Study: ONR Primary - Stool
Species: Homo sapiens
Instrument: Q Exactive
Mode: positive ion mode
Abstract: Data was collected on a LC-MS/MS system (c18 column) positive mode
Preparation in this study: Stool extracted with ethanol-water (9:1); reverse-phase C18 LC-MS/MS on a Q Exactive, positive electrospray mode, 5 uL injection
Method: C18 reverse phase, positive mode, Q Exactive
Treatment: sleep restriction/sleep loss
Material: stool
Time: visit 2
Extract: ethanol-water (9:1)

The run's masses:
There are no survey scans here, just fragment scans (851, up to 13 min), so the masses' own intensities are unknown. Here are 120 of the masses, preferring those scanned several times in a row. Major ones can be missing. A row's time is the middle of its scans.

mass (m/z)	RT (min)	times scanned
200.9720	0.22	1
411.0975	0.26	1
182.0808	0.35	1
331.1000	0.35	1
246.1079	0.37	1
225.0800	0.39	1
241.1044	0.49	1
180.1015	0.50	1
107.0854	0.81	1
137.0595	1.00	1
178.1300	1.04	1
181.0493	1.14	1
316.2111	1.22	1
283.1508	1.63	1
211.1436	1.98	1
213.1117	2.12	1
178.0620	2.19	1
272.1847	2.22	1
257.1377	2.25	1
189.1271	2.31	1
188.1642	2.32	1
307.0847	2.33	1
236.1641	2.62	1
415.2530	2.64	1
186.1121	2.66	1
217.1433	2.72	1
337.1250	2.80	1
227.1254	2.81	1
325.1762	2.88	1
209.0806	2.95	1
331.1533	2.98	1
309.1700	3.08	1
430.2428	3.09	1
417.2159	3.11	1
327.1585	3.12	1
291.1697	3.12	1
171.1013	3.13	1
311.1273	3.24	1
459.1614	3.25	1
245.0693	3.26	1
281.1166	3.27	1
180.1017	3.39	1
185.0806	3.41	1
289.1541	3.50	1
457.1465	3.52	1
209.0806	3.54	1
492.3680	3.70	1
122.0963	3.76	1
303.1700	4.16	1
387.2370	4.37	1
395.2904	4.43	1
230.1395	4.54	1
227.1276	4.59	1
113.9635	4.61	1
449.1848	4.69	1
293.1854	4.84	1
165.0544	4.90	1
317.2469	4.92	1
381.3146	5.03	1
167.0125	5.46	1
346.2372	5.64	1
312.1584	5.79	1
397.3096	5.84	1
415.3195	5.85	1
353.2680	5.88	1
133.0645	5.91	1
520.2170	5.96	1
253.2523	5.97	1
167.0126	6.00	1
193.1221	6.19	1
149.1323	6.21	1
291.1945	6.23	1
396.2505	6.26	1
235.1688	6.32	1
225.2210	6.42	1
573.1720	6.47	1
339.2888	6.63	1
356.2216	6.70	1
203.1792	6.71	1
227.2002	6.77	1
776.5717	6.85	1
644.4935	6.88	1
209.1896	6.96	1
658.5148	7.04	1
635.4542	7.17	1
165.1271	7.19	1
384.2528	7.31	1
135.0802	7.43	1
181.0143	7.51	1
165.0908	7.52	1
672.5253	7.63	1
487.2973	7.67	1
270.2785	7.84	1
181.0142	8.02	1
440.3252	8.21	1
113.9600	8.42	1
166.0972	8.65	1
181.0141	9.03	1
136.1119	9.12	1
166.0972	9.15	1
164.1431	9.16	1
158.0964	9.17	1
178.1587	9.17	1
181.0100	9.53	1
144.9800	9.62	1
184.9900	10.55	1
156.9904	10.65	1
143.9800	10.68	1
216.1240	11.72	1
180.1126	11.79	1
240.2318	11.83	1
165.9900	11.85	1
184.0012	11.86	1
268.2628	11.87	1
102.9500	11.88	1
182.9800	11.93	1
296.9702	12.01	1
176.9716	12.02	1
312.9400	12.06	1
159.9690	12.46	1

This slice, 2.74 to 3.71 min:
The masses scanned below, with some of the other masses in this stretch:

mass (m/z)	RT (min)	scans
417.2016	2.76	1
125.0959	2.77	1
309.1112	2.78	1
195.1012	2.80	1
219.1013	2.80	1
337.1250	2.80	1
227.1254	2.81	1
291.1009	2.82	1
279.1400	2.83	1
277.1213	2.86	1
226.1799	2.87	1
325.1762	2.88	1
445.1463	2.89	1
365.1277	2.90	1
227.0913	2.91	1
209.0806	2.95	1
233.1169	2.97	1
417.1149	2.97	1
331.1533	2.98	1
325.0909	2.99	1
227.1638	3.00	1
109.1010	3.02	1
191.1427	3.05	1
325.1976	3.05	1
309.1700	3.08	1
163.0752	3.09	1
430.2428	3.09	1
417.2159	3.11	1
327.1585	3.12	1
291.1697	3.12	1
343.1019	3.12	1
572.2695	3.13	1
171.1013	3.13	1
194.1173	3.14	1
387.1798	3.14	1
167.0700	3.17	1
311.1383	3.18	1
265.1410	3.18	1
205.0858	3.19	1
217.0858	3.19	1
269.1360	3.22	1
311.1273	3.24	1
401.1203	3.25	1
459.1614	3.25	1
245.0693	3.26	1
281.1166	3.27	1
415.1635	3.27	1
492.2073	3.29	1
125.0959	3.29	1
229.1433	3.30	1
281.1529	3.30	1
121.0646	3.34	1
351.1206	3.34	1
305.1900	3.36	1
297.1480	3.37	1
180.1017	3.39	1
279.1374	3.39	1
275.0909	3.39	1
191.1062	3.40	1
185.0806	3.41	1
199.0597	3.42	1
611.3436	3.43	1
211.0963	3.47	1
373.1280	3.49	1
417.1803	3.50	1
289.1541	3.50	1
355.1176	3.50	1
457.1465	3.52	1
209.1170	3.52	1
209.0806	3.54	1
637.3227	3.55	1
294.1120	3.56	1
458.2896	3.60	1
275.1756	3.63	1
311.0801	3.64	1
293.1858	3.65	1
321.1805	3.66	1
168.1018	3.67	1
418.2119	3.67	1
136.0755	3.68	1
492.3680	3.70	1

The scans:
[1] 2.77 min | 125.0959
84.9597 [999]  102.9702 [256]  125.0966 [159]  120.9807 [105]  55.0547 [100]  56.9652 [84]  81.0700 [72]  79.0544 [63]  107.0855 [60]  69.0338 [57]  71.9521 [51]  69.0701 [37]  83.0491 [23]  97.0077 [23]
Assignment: Best ion formula, uncertain: C8H13O+. Possibly formed in the source. Some main peaks are unassigned, so the spectrum may be mixed.

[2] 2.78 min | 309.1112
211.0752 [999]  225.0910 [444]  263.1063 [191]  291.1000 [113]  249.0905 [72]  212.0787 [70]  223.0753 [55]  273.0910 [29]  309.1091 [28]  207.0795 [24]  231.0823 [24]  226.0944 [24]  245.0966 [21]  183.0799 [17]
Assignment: Precursor loses H2O to 291.1000, CH2O2 to 263.1063. Likely formula C19H16O4 ([M+H]+, ion C19H17O4+).
Possible structures for C19H16O4 [M+H]+ (probability): O=C1C=Cc2ccc(O)c(c2)-c2cc(ccc2O)CCC(=O)C1 (in silico), p=0.13; O=C1C=CC(=O)Cc2ccc(O)c(c2)-c2cc(ccc2O)CC1 (in silico), p=0.04; none of these, p=0.83

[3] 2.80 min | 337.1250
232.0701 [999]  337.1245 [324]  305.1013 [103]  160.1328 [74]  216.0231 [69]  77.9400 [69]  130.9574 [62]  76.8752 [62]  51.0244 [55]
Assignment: Likely formula C15H22O7 ([M+Na]+, ion C15H22NaO7+). A better scan would help confirm this.
Possible structures for C15H22O7 [M+Na]+ (probability): COc1cc(C=CCO)cc(OC)c1OC(CO)C(O)CO (in silico), p=0.14; none of these, p=0.86

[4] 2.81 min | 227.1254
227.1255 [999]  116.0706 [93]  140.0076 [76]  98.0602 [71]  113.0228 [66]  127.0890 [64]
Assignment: Best ion formula, uncertain: C10H20NaO4+. Another ion of the same compound would help confirm this.

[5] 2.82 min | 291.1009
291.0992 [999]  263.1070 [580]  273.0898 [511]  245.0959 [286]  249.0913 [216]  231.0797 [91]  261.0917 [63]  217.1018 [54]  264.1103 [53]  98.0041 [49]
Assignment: Appears at about the same time as scan 2, and together they fit one molecule, C19H16O4, as [M+H]+ there and [M+H-H2O]+ here. Going by this scan only: Precursor loses H2O to 273.0898, CO to 263.1070, C2H2O to 249.0913, CH2O2 to 245.0959. Formula: undetermined. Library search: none.

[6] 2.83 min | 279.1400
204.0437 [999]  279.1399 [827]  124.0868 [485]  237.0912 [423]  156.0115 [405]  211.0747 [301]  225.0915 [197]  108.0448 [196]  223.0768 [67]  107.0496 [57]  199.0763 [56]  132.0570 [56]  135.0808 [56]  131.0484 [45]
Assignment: Fragments with one fitting formula: 135.0808 C9H11O+, 124.0868 C6H10N3+, 107.0496 C7H7O+. Formula: undetermined. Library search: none.

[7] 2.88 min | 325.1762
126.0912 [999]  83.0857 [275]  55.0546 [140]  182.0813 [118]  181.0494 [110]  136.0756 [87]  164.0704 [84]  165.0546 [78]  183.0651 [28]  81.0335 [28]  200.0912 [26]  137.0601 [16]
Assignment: Best ion formula, uncertain: C16H25N2O5+.

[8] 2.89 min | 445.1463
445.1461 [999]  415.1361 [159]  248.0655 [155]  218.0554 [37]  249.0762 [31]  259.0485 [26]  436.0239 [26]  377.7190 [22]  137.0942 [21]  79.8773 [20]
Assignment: Precursor loses CH2O to 415.1361. [M+Na]+ of C21H26O9; a weak lead is COc1cc(C(O)C(CO)Oc2c(OC)cc(C(=O)CCO)cc2OC)ccc1O or something close to it.
Possible structures for C21H26O9 [M+Na]+ (probability): COc1cc(C(O)C(CO)Oc2c(OC)cc(C(=O)CCO)cc2OC)ccc1O, p=0.31; none of these, p=0.69

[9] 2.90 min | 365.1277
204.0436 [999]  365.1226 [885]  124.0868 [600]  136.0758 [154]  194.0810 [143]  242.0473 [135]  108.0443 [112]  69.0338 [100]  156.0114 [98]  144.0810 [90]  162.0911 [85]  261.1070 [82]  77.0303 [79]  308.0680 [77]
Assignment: Fragments with one fitting formula: 144.0810 C10H10N+, 136.0758 C8H10NO+, 124.0868 C6H10N3+, 108.0443 C6H6NO+, 69.0338 C4H5O+. Tentative formulas, best first: C16H21N4O4S+ 0.14. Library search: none.

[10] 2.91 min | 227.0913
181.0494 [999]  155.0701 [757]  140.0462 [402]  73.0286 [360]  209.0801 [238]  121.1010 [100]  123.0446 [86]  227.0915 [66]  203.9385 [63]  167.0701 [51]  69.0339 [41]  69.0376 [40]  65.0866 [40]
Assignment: Precursor loses H2O to 209.0801, C2H6O to 181.0494. Tentatively COc1cc(C(=O)CCO)cc(OC)c1O (C11H14O5, [M+H]+). Class: Organooxygen compounds.
Possible structures for C11H14O5 [M+H]+ (probability): COc1cc(C(=O)CCO)cc(OC)c1O, p=0.60; none of these, p=0.40

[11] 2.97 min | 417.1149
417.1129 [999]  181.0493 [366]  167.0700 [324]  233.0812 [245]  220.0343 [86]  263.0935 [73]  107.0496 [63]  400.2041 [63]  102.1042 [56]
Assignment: Likely formula C19H22O9 ([M+Na]+, ion C19H22NaO9+). A better scan would help confirm this.
Possible structures for C19H22O9 [M+Na]+ (probability): COc1cc(C(O)C(CO)Oc2c(OC)cc(C(=O)O)cc2OC)ccc1O, p=0.25; none of these, p=0.75

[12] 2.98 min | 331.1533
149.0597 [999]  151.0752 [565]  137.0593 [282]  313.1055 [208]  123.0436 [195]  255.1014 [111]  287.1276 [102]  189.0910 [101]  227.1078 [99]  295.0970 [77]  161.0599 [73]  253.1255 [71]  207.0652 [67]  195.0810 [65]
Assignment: Likely formula C19H22O5 ([M+H]+, ion C19H23O5+).

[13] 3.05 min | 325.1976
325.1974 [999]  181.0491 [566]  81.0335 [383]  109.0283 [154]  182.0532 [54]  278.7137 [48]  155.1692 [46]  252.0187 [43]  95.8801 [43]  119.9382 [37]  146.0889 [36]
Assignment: Fragments with one fitting formula: 109.0283 C6H5O2+, 81.0335 C5H5O+. Formula: undetermined. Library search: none.

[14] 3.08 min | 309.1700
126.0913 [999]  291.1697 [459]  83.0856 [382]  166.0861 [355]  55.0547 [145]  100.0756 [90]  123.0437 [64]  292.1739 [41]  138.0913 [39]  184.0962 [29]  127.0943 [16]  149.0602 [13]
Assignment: Best ion formula, uncertain: C17H25O5+. A better scan would help confirm this. Some main peaks are unassigned, so the spectrum may be mixed.

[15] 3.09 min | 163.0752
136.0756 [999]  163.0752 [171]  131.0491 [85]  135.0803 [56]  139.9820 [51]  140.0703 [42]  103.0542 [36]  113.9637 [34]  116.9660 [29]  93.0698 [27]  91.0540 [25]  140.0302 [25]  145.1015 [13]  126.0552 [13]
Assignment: Best ion formula, uncertain: C10H11O2+. Some main peaks are unassigned, so the spectrum may be mixed.

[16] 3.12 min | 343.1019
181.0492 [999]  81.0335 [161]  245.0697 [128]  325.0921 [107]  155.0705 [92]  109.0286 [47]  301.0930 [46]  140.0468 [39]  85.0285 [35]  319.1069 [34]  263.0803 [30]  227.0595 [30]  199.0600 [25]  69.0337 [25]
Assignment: Precursor loses H2O to 325.0921, C6H10O5 to 181.0492. [M+H-H2O]+ of C15H20O10; a weak lead is COc1cc(C(=O)OCC2OC(O)C(O)C(O)C2O)cc(OC)c1O or something close to it. Class: Tannins.

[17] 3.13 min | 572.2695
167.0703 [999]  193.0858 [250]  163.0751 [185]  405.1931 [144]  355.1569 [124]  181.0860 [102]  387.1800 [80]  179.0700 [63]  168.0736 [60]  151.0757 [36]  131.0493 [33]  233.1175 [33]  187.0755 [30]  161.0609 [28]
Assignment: [M+NH4]+ of C27H38O12; a weak lead is Ssioriside, COc1cc(CC(CO)C(COC2OCC(O)C(O)C2O)Cc2cc(OC)c(O)c(OC)c2)cc(OC)c1O or something close to it. Class: Lignan glycosides.

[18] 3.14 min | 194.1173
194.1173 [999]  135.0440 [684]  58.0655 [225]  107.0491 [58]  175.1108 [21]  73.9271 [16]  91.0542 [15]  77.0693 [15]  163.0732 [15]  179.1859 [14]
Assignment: Precursor loses C3H9N to 135.0440. Likely formula C11H16NO2 ([M]+, ion C11H16NO2+).
Possible structures for C11H16NO2 [M]+ (probability): (4-carboxyphenyl)methyl-trimethylazanium, C[N+](C)(C)Cc1ccc(C(=O)O)cc1, p=0.53; (3-carboxyphenyl)methyl-trimethylazanium, C[N+](C)(C)Cc1cccc(C(=O)O)c1, p=0.06; none of these, p=0.41

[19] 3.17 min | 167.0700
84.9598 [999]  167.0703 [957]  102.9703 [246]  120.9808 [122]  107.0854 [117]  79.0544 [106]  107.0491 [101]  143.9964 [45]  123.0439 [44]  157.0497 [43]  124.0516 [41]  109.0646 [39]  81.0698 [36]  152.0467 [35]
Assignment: Precursor loses C2H4O2 to 107.0491. Best ion formula, uncertain: C9H11O3+. Possibly formed in the source.

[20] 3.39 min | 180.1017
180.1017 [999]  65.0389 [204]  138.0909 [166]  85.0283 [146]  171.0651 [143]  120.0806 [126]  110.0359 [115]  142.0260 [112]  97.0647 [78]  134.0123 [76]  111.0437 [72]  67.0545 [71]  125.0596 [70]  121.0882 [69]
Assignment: Composition C10H14NO2+; not identified further.

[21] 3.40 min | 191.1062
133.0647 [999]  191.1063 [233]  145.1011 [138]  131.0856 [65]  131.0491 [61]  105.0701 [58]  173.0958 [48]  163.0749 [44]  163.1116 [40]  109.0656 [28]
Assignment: Composition C12H15O2+; not identified further.

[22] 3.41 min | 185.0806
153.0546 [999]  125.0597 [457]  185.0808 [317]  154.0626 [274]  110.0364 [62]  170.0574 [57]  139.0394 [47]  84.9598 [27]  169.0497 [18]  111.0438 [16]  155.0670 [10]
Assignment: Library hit: 3,4,5-Trimethoxyphenol; C9H12O4; [M+H]+; COc1cc(O)cc(OC)c1OC. Compound class: Benzenoids > Phenols.

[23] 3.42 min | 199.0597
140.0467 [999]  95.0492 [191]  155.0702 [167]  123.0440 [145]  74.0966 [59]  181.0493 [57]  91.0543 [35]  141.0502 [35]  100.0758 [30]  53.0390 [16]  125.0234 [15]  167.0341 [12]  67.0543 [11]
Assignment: [M+H]+, C9H10O5, COc1cc(C(=O)O)cc(OC)c1O, Syringic acid [level 2]. Compound class: Benzenoids / Benzene and substituted derivatives.

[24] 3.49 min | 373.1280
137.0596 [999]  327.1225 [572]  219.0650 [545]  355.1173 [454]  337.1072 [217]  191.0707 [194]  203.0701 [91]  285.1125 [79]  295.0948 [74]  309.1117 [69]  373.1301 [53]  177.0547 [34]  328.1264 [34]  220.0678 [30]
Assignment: Composition C20H21O7+; not identified further.

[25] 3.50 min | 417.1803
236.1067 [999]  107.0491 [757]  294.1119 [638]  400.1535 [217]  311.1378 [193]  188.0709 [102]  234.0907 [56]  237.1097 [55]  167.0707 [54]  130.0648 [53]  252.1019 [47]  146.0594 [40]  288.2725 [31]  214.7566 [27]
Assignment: Best ion formula, uncertain: C25H25N2O4+.

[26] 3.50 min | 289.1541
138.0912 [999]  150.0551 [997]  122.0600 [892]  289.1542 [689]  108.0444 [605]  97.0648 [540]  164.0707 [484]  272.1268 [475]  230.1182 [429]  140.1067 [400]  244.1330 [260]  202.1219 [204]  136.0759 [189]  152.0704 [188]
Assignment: Composition C16H21N2O3+; not identified further.

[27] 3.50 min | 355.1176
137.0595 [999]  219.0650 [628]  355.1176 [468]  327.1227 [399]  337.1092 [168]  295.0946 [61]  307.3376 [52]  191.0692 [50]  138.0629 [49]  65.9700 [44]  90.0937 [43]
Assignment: Composition C20H19O6+; not identified further.

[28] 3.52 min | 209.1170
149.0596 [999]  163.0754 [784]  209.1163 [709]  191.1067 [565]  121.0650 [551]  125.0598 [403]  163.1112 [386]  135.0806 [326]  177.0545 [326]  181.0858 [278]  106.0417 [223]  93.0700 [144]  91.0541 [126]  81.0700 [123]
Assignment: Composition C12H17O3+; not identified further.

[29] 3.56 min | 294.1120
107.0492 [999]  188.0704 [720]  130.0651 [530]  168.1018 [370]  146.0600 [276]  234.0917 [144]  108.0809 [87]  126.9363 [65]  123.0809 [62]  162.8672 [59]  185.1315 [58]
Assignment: Composition C18H16NO3+; not identified further.

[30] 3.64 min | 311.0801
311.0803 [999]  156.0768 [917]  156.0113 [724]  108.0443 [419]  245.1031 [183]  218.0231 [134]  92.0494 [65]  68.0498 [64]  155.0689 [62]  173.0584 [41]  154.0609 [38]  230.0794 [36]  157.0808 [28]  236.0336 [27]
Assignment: [M+H]+, C12H14N4O4S, COc1cc(NS(=O)(=O)c2ccc(N)cc2)nc(OC)n1, Sulfadimethoxine [level 2] Ambiguous: Sulfadoxine (COc1ncnc(NS(=O)(=O)c2ccc(N)cc2)c1OC) fits too. Class: Benzene and substituted derivatives.

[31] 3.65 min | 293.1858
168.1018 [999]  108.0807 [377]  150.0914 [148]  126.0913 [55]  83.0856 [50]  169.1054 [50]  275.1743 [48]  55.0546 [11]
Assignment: Composition C16H25N2O3+; not identified further.

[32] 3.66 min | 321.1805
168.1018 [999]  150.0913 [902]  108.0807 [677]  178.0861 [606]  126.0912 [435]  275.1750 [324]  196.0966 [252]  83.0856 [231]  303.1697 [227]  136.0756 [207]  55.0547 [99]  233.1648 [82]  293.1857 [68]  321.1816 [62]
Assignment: Likely formula C17H24N2O4 ([M+H]+, ion C17H25N2O4+).

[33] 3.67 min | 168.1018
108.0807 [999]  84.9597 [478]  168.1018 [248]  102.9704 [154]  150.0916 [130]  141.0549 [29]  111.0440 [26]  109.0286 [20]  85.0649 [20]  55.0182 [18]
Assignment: Likely formula C9H13NO2 ([M+H]+, ion C9H14NO2+).

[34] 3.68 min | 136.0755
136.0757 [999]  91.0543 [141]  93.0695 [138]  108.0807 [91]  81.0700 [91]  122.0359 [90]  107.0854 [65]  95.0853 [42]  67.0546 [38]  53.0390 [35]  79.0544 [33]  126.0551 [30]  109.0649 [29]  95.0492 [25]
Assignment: Composition C8H10NO+; not identified further.

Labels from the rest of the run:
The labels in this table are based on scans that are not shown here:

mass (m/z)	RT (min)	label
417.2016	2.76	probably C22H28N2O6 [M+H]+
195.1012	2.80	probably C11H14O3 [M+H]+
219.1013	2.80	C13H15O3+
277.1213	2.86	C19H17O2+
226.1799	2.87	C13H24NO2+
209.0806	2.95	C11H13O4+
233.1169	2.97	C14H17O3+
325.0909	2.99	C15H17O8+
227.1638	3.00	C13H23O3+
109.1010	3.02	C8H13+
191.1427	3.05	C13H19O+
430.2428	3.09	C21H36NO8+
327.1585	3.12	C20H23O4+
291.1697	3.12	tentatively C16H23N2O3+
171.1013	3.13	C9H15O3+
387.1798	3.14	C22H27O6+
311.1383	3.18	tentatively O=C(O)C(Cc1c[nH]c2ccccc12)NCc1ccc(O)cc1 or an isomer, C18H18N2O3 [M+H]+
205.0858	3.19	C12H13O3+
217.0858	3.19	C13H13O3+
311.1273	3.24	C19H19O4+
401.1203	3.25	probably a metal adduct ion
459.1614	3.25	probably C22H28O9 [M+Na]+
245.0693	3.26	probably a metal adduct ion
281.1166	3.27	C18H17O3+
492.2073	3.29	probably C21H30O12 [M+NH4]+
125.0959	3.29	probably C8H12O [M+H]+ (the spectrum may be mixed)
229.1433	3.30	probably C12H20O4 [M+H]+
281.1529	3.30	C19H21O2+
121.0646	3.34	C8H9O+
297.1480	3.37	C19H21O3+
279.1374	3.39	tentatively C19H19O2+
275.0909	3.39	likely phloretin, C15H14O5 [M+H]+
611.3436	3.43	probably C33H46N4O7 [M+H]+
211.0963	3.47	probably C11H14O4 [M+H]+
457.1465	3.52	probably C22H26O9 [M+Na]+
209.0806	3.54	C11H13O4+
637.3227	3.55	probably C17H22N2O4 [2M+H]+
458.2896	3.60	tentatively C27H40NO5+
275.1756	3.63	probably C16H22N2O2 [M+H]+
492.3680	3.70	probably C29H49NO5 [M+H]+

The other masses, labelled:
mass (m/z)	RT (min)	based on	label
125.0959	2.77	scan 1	tentatively C8H13O+ (the spectrum may be mixed)
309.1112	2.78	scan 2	probably C19H16O4 [M+H]+
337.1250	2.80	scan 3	probably C15H22O7 [M+Na]+
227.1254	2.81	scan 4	tentatively C10H20NaO4+
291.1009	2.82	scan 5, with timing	probably [M+H-H2O]+ of the molecule that gives 309.1112 (C19H16O4)
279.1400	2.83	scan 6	unlabelled
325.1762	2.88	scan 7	tentatively C16H25N2O5+
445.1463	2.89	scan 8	tentatively COc1cc(C(O)C(CO)Oc2c(OC)cc(C(=O)CCO)cc2OC)ccc1O or an isomer, C21H26O9 [M+Na]+
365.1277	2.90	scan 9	unlabelled
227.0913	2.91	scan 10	tentatively COc1cc(C(=O)CCO)cc(OC)c1O, C11H14O5 [M+H]+
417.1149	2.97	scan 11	probably C19H22O9 [M+Na]+
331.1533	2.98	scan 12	probably C19H22O5 [M+H]+
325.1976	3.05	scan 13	unlabelled
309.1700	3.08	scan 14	tentatively C17H25O5+ (the spectrum may be mixed)
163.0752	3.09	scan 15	tentatively C10H11O2+ (the spectrum may be mixed)
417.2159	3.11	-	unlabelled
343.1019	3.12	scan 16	tentatively COc1cc(C(=O)OCC2OC(O)C(O)C(O)C2O)cc(OC)c1O or an isomer, C15H20O10 [M+H-H2O]+
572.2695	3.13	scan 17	tentatively Ssioriside or an isomer, C27H38O12 [M+NH4]+
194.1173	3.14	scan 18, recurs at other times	probably C11H16NO2 [M]+ (perhaps background, or a peak's tail)
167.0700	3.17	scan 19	tentatively C9H11O3+
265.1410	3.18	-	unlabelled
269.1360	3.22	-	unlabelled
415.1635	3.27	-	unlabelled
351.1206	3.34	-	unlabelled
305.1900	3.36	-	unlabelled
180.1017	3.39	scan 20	C10H14NO2+
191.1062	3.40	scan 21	C12H15O2+
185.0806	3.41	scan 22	putatively 3,4,5-Trimethoxyphenol, C9H12O4 [M+H]+
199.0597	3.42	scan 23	putatively Syringic acid, C9H10O5 [M+H]+
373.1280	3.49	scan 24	C20H21O7+
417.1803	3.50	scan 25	tentatively C25H25N2O4+
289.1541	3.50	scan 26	C16H21N2O3+
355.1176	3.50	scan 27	C20H19O6+
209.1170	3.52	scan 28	C12H17O3+
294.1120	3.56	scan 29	C18H16NO3+
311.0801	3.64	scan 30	putatively Sulfadimethoxine or an isomer, C12H14N4O4S [M+H]+, often an added standard
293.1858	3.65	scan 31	C16H25N2O3+
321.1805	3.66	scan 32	probably C17H24N2O4 [M+H]+
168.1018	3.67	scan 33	probably C9H13NO2 [M+H]+
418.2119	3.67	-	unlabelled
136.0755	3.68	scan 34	C8H10NO+

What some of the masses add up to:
- At 2.78 min, 2 masses probably come from one molecule, C19H16O4: 309.1112 [M+H]+ and 291.1009 [M+H-H2O]+.